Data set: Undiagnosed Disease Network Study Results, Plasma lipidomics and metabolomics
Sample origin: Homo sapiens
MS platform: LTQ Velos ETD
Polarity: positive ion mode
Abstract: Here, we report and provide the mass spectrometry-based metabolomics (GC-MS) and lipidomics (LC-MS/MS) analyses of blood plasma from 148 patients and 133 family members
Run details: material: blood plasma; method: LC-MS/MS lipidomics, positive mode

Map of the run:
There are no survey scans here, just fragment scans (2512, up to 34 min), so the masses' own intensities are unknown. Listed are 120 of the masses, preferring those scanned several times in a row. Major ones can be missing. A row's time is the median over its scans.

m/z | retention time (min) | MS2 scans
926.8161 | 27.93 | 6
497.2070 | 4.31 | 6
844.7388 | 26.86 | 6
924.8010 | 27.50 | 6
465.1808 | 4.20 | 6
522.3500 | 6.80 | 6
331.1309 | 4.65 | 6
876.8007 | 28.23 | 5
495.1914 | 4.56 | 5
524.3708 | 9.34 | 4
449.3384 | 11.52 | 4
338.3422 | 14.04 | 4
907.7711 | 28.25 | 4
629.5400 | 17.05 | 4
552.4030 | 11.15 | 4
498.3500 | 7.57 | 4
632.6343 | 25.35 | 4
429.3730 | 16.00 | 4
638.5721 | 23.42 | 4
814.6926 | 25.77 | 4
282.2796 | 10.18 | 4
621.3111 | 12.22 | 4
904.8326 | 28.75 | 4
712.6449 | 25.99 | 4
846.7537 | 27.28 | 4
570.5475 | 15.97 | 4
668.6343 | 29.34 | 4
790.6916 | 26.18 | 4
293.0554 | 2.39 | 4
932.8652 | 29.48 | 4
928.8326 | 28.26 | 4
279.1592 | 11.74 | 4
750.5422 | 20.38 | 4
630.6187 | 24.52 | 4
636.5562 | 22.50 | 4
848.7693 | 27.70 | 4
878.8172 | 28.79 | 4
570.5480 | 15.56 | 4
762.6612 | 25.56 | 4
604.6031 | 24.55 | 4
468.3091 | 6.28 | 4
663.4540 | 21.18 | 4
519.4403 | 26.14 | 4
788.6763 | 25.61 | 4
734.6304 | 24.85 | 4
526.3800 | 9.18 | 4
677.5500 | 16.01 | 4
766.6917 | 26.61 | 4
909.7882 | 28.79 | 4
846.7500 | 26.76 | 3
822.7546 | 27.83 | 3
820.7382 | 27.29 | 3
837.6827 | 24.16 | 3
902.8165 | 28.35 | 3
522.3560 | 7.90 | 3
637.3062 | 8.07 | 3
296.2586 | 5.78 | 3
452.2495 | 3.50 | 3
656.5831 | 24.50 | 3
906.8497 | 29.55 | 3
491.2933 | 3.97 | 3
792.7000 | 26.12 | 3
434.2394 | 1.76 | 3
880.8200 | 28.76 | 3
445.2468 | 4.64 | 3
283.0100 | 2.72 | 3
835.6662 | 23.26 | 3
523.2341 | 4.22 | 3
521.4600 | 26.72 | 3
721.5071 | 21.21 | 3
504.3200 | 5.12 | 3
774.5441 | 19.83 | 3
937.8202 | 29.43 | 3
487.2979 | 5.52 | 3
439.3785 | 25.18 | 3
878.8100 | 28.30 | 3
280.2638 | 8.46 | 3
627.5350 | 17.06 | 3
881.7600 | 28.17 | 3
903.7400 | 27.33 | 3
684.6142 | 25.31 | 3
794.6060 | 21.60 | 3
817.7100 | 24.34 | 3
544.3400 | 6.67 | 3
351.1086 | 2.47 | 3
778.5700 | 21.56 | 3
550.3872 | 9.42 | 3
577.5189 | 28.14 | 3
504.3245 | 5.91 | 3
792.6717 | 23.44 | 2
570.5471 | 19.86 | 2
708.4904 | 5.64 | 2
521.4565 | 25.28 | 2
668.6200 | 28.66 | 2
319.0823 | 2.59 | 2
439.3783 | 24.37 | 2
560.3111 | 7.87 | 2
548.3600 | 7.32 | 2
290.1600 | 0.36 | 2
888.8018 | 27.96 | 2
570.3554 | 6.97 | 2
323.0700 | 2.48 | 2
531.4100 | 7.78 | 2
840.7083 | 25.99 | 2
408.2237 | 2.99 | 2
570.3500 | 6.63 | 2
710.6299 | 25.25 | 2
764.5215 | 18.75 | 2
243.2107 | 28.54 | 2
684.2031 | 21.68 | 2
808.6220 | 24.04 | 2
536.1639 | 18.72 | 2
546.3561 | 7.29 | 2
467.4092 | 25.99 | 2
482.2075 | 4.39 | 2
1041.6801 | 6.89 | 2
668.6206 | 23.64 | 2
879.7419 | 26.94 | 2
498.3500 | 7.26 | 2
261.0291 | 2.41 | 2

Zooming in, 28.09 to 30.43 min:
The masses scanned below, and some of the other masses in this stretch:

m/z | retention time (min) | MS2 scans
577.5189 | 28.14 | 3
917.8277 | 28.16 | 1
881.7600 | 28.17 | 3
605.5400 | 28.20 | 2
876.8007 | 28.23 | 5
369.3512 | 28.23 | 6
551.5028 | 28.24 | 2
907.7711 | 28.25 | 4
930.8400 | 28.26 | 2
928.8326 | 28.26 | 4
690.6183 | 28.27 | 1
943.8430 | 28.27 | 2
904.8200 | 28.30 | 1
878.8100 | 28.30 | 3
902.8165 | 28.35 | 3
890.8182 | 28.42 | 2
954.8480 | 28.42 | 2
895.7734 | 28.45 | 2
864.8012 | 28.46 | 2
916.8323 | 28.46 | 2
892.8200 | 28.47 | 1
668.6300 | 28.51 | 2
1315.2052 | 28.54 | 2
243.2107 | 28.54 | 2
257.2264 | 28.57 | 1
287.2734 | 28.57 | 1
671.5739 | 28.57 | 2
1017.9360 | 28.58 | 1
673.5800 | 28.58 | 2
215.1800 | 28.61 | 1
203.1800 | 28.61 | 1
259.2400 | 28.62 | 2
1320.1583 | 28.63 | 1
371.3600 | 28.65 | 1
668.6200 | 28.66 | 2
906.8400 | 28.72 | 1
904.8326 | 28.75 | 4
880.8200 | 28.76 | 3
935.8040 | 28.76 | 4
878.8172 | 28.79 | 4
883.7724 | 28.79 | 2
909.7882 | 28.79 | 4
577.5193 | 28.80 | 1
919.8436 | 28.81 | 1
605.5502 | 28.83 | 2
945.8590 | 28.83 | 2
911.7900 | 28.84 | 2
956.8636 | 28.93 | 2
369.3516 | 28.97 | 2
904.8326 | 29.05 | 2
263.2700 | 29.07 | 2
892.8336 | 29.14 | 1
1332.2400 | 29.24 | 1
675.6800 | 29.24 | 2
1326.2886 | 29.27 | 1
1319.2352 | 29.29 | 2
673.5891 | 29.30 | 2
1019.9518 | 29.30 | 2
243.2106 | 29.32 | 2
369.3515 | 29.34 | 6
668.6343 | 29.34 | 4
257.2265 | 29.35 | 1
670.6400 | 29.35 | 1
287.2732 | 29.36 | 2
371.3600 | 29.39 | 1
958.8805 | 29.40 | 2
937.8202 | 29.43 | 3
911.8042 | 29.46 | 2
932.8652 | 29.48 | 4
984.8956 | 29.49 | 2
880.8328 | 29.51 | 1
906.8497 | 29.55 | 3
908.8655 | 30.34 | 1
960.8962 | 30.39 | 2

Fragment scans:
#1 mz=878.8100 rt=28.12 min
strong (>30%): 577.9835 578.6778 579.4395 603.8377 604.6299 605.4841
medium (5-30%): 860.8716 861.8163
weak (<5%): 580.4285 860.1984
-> Best ion formula, uncertain: C55H106NO6+. What was isolated is the M+2 isotope of that ion.

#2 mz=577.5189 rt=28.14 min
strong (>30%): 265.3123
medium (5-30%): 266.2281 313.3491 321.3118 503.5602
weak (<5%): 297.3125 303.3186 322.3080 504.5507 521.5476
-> Best ion formula, uncertain: C37H69O4+. This scan alone may not settle the call.

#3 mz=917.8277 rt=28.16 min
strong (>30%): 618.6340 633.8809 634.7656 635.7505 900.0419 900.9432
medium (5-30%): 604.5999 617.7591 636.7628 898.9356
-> Best ion formula, uncertain: C57H109N2O6+. This scan alone may not settle the call.

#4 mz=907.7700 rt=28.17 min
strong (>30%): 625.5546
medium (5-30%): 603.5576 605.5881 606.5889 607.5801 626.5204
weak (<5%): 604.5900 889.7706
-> C57H104NaO6+; most likely C57H104O6 as [M+Na]+. No structure assigned. Likely class: Glycerolipids. This scan alone may not settle the call.
Assigned peaks: 603.5576 C36H75O6+

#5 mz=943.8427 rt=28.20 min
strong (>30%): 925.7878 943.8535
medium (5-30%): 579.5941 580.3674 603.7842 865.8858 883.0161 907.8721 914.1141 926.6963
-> Best ion formula, uncertain: C59H111N2O6+. Another ion of the same compound would help confirm this.

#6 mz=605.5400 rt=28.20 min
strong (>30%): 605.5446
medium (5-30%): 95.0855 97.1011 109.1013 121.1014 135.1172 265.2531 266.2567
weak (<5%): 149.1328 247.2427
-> Best ion formula, uncertain: C39H71O4+. What was isolated is the M+2 isotope of that ion.

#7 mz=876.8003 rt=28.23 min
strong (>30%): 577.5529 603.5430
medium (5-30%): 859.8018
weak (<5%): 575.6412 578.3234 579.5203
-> Best ion formula, uncertain: C55H106NO6+. This scan alone may not settle the call.

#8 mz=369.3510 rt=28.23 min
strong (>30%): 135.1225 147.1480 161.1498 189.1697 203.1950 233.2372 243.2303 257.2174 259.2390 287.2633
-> The ion is C27H45+. This scan alone may not settle the call. Some main peaks are unassigned, so the spectrum may be mixed.

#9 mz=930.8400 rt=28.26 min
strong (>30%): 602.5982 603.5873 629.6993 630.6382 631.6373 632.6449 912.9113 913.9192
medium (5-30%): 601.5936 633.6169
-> Best ion formula, uncertain: C59H110NO6+. What was isolated is the M+2 isotope of that ion.

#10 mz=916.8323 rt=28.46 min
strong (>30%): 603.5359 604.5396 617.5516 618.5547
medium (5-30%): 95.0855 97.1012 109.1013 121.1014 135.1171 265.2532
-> triacylglycerol; TG 55:3; C58H106O6; [M+NH4]+. Sum composition; the individual chains are not resolved.
Assigned peaks: 95.0855 C7H11+; 97.1012 C7H13+; 109.1013 C8H13+; 121.1014 C9H13+; 135.1171 C10H15+; 265.2532 C18H33O+; 603.5359 C39H71O4+; 617.5516 C40H73O4+

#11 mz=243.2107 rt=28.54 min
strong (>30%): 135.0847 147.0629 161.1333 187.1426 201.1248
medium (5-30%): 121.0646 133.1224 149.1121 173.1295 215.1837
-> The ion is C18H27+. This scan alone may not settle the call. Some main peaks are unassigned, so the spectrum may be mixed.

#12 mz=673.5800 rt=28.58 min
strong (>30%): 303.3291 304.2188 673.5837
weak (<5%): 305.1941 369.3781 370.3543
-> The ion is C45H76NaO2+. What was isolated is the M+2 isotope of that ion.

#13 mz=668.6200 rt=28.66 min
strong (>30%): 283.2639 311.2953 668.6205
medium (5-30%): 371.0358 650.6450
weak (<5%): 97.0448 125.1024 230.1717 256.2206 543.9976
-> Best ion formula, uncertain: C41H82NO5+. This scan alone may not settle the call.
Assigned peaks: 283.2639 C18H35O2+; 311.2953 C20H39O2+; 668.6205 C41H82NO5+ precursor

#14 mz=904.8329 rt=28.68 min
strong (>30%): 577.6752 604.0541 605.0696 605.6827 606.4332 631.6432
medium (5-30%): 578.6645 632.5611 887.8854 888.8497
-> Best ion formula, uncertain: C57H110NO6+.

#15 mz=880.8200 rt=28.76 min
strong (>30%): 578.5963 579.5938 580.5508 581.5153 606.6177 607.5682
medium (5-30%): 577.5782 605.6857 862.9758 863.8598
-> Best ion formula, uncertain: C55H108NO6+. What was isolated is the M+2 isotope of that ion.

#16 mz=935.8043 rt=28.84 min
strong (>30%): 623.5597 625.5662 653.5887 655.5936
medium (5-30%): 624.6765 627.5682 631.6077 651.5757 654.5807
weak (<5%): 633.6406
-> Best ion formula, uncertain: C59H108NaO6+.

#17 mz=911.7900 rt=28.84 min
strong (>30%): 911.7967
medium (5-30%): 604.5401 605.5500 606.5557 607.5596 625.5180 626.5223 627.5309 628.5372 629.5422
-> Best ion formula, uncertain: C57H106NaO6+. What was isolated is the M+2 isotope of that ion.

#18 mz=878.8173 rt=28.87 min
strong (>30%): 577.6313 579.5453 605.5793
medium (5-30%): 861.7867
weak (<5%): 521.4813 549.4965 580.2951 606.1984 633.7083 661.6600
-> The ion is C55H108NO6+. This scan alone may not settle the call.

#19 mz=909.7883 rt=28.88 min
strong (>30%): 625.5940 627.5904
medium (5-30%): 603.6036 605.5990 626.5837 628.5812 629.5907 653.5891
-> C57H106NaO6+; most likely C57H106O6 as [M+Na]+. No structure assigned. Likely class: Glycerolipids. This scan alone may not settle the call.
Assigned peaks: 603.6036 C39H80NaO2+; 625.5940 C43H77O2+; 627.5904 C39H79O5+; 628.5812 C42H76O3+•; 629.5907 C42H77O3+; 653.5891 C44H77O3+

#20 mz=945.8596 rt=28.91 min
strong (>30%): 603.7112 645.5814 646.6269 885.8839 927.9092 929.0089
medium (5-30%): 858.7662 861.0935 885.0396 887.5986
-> Best ion formula, uncertain: C59H113N2O6+. Another ion of the same compound would help confirm this.

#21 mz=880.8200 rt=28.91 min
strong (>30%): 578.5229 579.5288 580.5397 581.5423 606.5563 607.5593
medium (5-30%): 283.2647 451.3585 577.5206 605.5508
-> The ion is C55H108NO6+. What was isolated is the M+2 isotope of that ion.

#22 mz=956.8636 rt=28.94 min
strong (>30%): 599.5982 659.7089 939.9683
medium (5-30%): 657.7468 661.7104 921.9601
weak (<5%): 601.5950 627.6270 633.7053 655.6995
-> Best ion formula, uncertain: C61H114NO6+.

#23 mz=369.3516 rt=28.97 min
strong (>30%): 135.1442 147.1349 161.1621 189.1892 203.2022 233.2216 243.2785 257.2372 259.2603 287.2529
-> The ion is C27H45+. This scan alone may not settle the call. Some main peaks are unassigned, so the spectrum may be mixed.

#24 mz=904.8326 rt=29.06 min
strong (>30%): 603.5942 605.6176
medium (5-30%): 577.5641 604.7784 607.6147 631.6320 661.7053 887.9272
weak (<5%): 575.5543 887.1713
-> Best ion formula, uncertain: C57H110NO6+.

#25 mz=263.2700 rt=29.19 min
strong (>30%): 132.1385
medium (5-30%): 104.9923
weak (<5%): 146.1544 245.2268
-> Best ion formula, uncertain: C14H35N2O2+.
Assigned peaks: 132.1385 C7H18NO+

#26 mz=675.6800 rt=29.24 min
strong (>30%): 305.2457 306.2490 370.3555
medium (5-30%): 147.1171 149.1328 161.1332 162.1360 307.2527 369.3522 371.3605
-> By mass alone: 161.1332 C12H17+, 149.1328 C11H17+, 147.1171 C11H15+. Formula: undetermined. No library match.

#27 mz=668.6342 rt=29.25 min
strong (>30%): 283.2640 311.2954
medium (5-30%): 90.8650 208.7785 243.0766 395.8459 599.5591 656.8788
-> Best ion formula, uncertain: C45H82NO2+.
Assigned peaks: 283.2640 C18H35O2+; 311.2954 C20H39O2+

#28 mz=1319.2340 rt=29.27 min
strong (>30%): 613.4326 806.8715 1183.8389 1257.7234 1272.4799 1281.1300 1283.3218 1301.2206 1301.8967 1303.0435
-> Best ion formula, uncertain: C90H160NO4+. Another ion of the same compound would help confirm this.

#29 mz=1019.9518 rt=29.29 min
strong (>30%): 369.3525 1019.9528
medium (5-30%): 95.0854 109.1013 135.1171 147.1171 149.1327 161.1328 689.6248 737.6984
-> [M+H]+ of C72H122O2; a weak lead is CC(C)CCCC(C)C1CCC2C3CC=C4CC(CCCCCCCCC=CCCCCCCCC(=O)OC5CCC6(C)C(=CCC7C6CCC6(C)C(C(C)CCCC(C)C)CCC76)C5)CCC4(C)C3CCC12C or something close to it. Likely class: Steroids and steroid derivatives.
Assigned peaks: 95.0854 C7H11+; 109.1013 C8H13+; 135.1171 C10H15+; 147.1171 C11H15+; 149.1327 C11H17+; 161.1328 C12H17+; 369.3525 C27H45+; 689.6248 C48H81O2+; 737.6984 C54H89+; 1019.9528 C72H123O2+ precursor
Possible structures for C72H122O2 [M+H]+ (probability): CC(C)CCCC(C)C1CCC2C3CC=C4CC(CCCCCCCCC=CCCCCCCCC(=O)OC5CCC6(C)C(=CCC7C6CCC6(C)C(C(C)CCCC(C)C)CCC76)C5)CCC4(C)C3CCC12C: 0.40; something else: 0.60

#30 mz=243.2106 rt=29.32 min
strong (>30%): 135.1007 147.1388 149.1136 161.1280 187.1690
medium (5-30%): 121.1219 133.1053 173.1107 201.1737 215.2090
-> The ion is C18H27+. This scan alone may not settle the call. Some main peaks are unassigned, so the spectrum may be mixed.

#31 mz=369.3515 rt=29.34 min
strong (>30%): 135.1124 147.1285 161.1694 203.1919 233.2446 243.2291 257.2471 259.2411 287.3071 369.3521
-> Best ion formula, uncertain: C27H45+. This scan alone may not settle the call. Some main peaks are unassigned, so the spectrum may be mixed.

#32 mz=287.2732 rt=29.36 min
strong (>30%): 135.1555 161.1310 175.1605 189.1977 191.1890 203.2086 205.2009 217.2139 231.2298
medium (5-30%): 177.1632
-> The ion is C21H35+. This scan alone may not settle the call. Some main peaks are unassigned, so the spectrum may be mixed.

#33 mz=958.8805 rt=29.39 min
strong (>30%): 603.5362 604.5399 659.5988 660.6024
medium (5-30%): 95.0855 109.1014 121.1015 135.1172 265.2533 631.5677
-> [M+NH4]+ of TG 58:3, C61H112O6 (rule-based lipid annotation).
Assigned peaks: 95.0855 C7H11+; 109.1014 C8H13+; 121.1015 C9H13+; 135.1172 C10H15+; 265.2533 C18H33O+; 603.5362 C39H71O4+; 604.5399 C39H72O4+•; 631.5677 C41H75O4+; 659.5988 C43H79O4+; 660.6024 C43H80O4+•

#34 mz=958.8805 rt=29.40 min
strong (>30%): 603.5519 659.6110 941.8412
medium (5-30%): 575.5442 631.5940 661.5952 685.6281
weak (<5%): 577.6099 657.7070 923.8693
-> Best ion formula, uncertain: C61H116NO6+. This scan alone may not settle the call.

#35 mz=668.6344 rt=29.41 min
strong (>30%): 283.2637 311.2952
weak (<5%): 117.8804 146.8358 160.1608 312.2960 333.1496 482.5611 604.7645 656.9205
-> Best ion formula, uncertain: C45H82NO2+.
Assigned peaks: 283.2637 C18H35O2+; 311.2952 C20H39O2+
Possible structures for C45H78O2 [M+NH4]+ (probability): CCCCCC=CCC=CCCCCCCCC(=O)OC1CCC2(C)C(CCC3C2CCC2(C)C(C(C)CCCC(C)C)CCC32)C1: 0.28; CCCCCCC=CCCCCCCCC(=O)OC1CCC2(C)C(=CCC3C2CCC2(C)C(C(C)CCC(CC)C(C)C)CCC32)C1: 0.11; CCCCCCCCCCCCCCCCC(=O)OC1CCC2(C)C(=CCC3C2CCC2(C)C(C(C)C=CC(C)C(C)C)CCC32)C1: 0.06; something else: 0.55

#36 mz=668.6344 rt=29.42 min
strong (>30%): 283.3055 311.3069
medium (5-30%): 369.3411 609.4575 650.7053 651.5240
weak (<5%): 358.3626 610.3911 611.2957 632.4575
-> Best ion formula, uncertain: C45H82NO2+. This scan alone may not settle the call. Some main peaks are unassigned, so the spectrum may be mixed.

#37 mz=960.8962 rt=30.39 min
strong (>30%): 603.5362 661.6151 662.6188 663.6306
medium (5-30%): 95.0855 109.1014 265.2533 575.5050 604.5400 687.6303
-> Lipid: TG 58:2 (C61H114O6, [M+NH4]+).
Assigned peaks: 95.0855 C7H11+; 109.1014 C8H13+; 265.2533 C18H33O+; 575.5050 C37H67O4+; 603.5362 C39H71O4+; 661.6151 C43H81O4+; 663.6306 C43H83O4+; 687.6303 C45H83O4+

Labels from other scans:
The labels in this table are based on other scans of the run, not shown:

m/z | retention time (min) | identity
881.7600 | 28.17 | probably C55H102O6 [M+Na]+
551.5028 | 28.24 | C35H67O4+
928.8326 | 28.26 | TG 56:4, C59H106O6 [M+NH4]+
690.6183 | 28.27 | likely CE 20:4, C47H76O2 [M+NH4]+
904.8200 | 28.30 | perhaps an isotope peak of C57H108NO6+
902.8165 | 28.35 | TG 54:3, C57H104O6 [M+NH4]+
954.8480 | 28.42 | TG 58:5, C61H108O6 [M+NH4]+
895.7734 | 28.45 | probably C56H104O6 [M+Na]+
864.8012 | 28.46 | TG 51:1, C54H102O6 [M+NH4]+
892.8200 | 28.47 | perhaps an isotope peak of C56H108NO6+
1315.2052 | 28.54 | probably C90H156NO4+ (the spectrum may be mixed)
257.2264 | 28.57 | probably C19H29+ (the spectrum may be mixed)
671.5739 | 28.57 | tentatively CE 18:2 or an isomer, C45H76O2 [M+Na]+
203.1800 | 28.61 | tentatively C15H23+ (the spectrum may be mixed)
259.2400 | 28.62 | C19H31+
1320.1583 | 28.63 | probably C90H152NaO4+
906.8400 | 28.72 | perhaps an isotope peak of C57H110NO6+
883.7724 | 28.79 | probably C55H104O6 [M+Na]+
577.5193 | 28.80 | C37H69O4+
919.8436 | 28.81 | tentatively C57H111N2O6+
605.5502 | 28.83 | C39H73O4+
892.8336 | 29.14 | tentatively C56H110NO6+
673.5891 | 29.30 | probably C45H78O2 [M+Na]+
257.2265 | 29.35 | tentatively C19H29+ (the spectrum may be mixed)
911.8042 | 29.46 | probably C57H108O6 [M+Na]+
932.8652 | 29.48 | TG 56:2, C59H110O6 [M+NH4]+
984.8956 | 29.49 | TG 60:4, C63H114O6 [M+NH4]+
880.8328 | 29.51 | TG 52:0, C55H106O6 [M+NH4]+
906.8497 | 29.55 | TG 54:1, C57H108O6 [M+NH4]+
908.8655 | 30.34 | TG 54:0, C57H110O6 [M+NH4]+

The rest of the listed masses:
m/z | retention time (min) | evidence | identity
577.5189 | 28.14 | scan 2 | tentatively C37H69O4+
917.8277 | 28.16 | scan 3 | tentatively C57H109N2O6+
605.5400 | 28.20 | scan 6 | perhaps an isotope peak of C39H71O4+
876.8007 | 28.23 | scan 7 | tentatively C55H106NO6+
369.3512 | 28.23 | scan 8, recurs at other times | probably C27H45+ (the spectrum may be mixed) (perhaps background, or a peak's tail)
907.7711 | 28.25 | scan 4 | probably C57H104O6 [M+Na]+
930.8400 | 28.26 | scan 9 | perhaps an isotope peak of C59H110NO6+
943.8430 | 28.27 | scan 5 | tentatively C59H111N2O6+
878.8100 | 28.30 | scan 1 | perhaps an isotope peak of C55H106NO6+
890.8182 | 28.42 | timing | probably [M+NH4]+ of the molecule that gives 895.7734 (C56H104O6)
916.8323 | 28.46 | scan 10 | TG 55:3, C58H106O6 [M+NH4]+
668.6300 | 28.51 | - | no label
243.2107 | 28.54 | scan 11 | probably C18H27+ (the spectrum may be mixed)
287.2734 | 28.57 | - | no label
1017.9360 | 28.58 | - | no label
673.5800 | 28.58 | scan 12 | perhaps an isotope peak of C45H76NaO2+
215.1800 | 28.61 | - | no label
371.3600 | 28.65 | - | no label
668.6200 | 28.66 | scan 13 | tentatively C41H82NO5+
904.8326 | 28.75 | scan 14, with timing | probably [M+NH4]+ of the molecule that gives 909.7882 (C57H106O6)
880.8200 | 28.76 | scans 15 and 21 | perhaps an isotope peak of C55H108NO6+
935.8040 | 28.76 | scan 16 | tentatively C59H108NaO6+
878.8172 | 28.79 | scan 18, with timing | probably [M+NH4]+ of the molecule that gives 883.7724 (C55H104O6)
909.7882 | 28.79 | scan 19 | probably C57H106O6 [M+Na]+
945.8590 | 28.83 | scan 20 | tentatively C59H113N2O6+
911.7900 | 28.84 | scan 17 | perhaps an isotope peak of C57H106NaO6+
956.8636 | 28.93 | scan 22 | tentatively C61H114NO6+
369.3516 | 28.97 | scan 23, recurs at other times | probably C27H45+ (the spectrum may be mixed) (perhaps background, or a peak's tail)
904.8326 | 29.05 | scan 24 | tentatively C57H110NO6+
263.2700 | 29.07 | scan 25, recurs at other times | tentatively C14H35N2O2+ (perhaps background, or a peak's tail)
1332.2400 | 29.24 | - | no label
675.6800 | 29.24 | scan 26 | no label
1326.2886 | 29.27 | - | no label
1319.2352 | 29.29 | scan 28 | tentatively C90H160NO4+
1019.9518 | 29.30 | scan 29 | tentatively CC(C)CCCC(C)C1CCC2C3CC=C4CC(CCCCCCCCC=CCCCCCCCC(=O)OC5CCC6(C)C(=CCC7C6CCC6(C)C(C(C)CCCC(C)C)CCC76)C5)CCC4(C)C3CCC12C or an isomer, C72H122O2 [M+H]+
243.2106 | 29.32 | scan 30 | probably C18H27+ (the spectrum may be mixed)
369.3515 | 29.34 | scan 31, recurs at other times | tentatively C27H45+ (the spectrum may be mixed) (perhaps background, or a peak's tail)
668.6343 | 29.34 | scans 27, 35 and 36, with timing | probably [M+NH4]+ of the molecule that gives 673.5891 (C45H78O2)
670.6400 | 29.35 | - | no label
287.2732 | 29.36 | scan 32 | probably C21H35+ (the spectrum may be mixed)
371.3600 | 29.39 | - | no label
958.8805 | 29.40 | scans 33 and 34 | TG 58:3, C61H112O6 [M+NH4]+
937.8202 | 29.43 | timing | probably [M+Na]+ of the molecule that gives 932.8652 (TG 56:2)
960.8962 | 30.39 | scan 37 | TG 58:2, C61H114O6 [M+NH4]+

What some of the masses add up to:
- At 28.45 min, 2 masses probably come from one molecule, C56H104O6: 895.7734 [M+Na]+ and 890.8182 [M+NH4]+.
- At 28.79 min, 2 masses probably come from one molecule, C55H104O6: 883.7724 [M+Na]+ and 878.8172 [M+NH4]+.
- At 28.79 min, 2 masses probably come from one molecule, C57H106O6: 909.7882 [M+Na]+ and 904.8326 [M+NH4]+.
- At 29.30 min, 2 masses probably come from one molecule, C45H78O2: 673.5891 [M+Na]+ and 668.6343 [M+NH4]+.
- At 29.48 min, 2 masses probably come from one molecule, TG 56:2 (C59H110O6): 932.8652 [M+NH4]+ and 937.8202 [M+Na]+.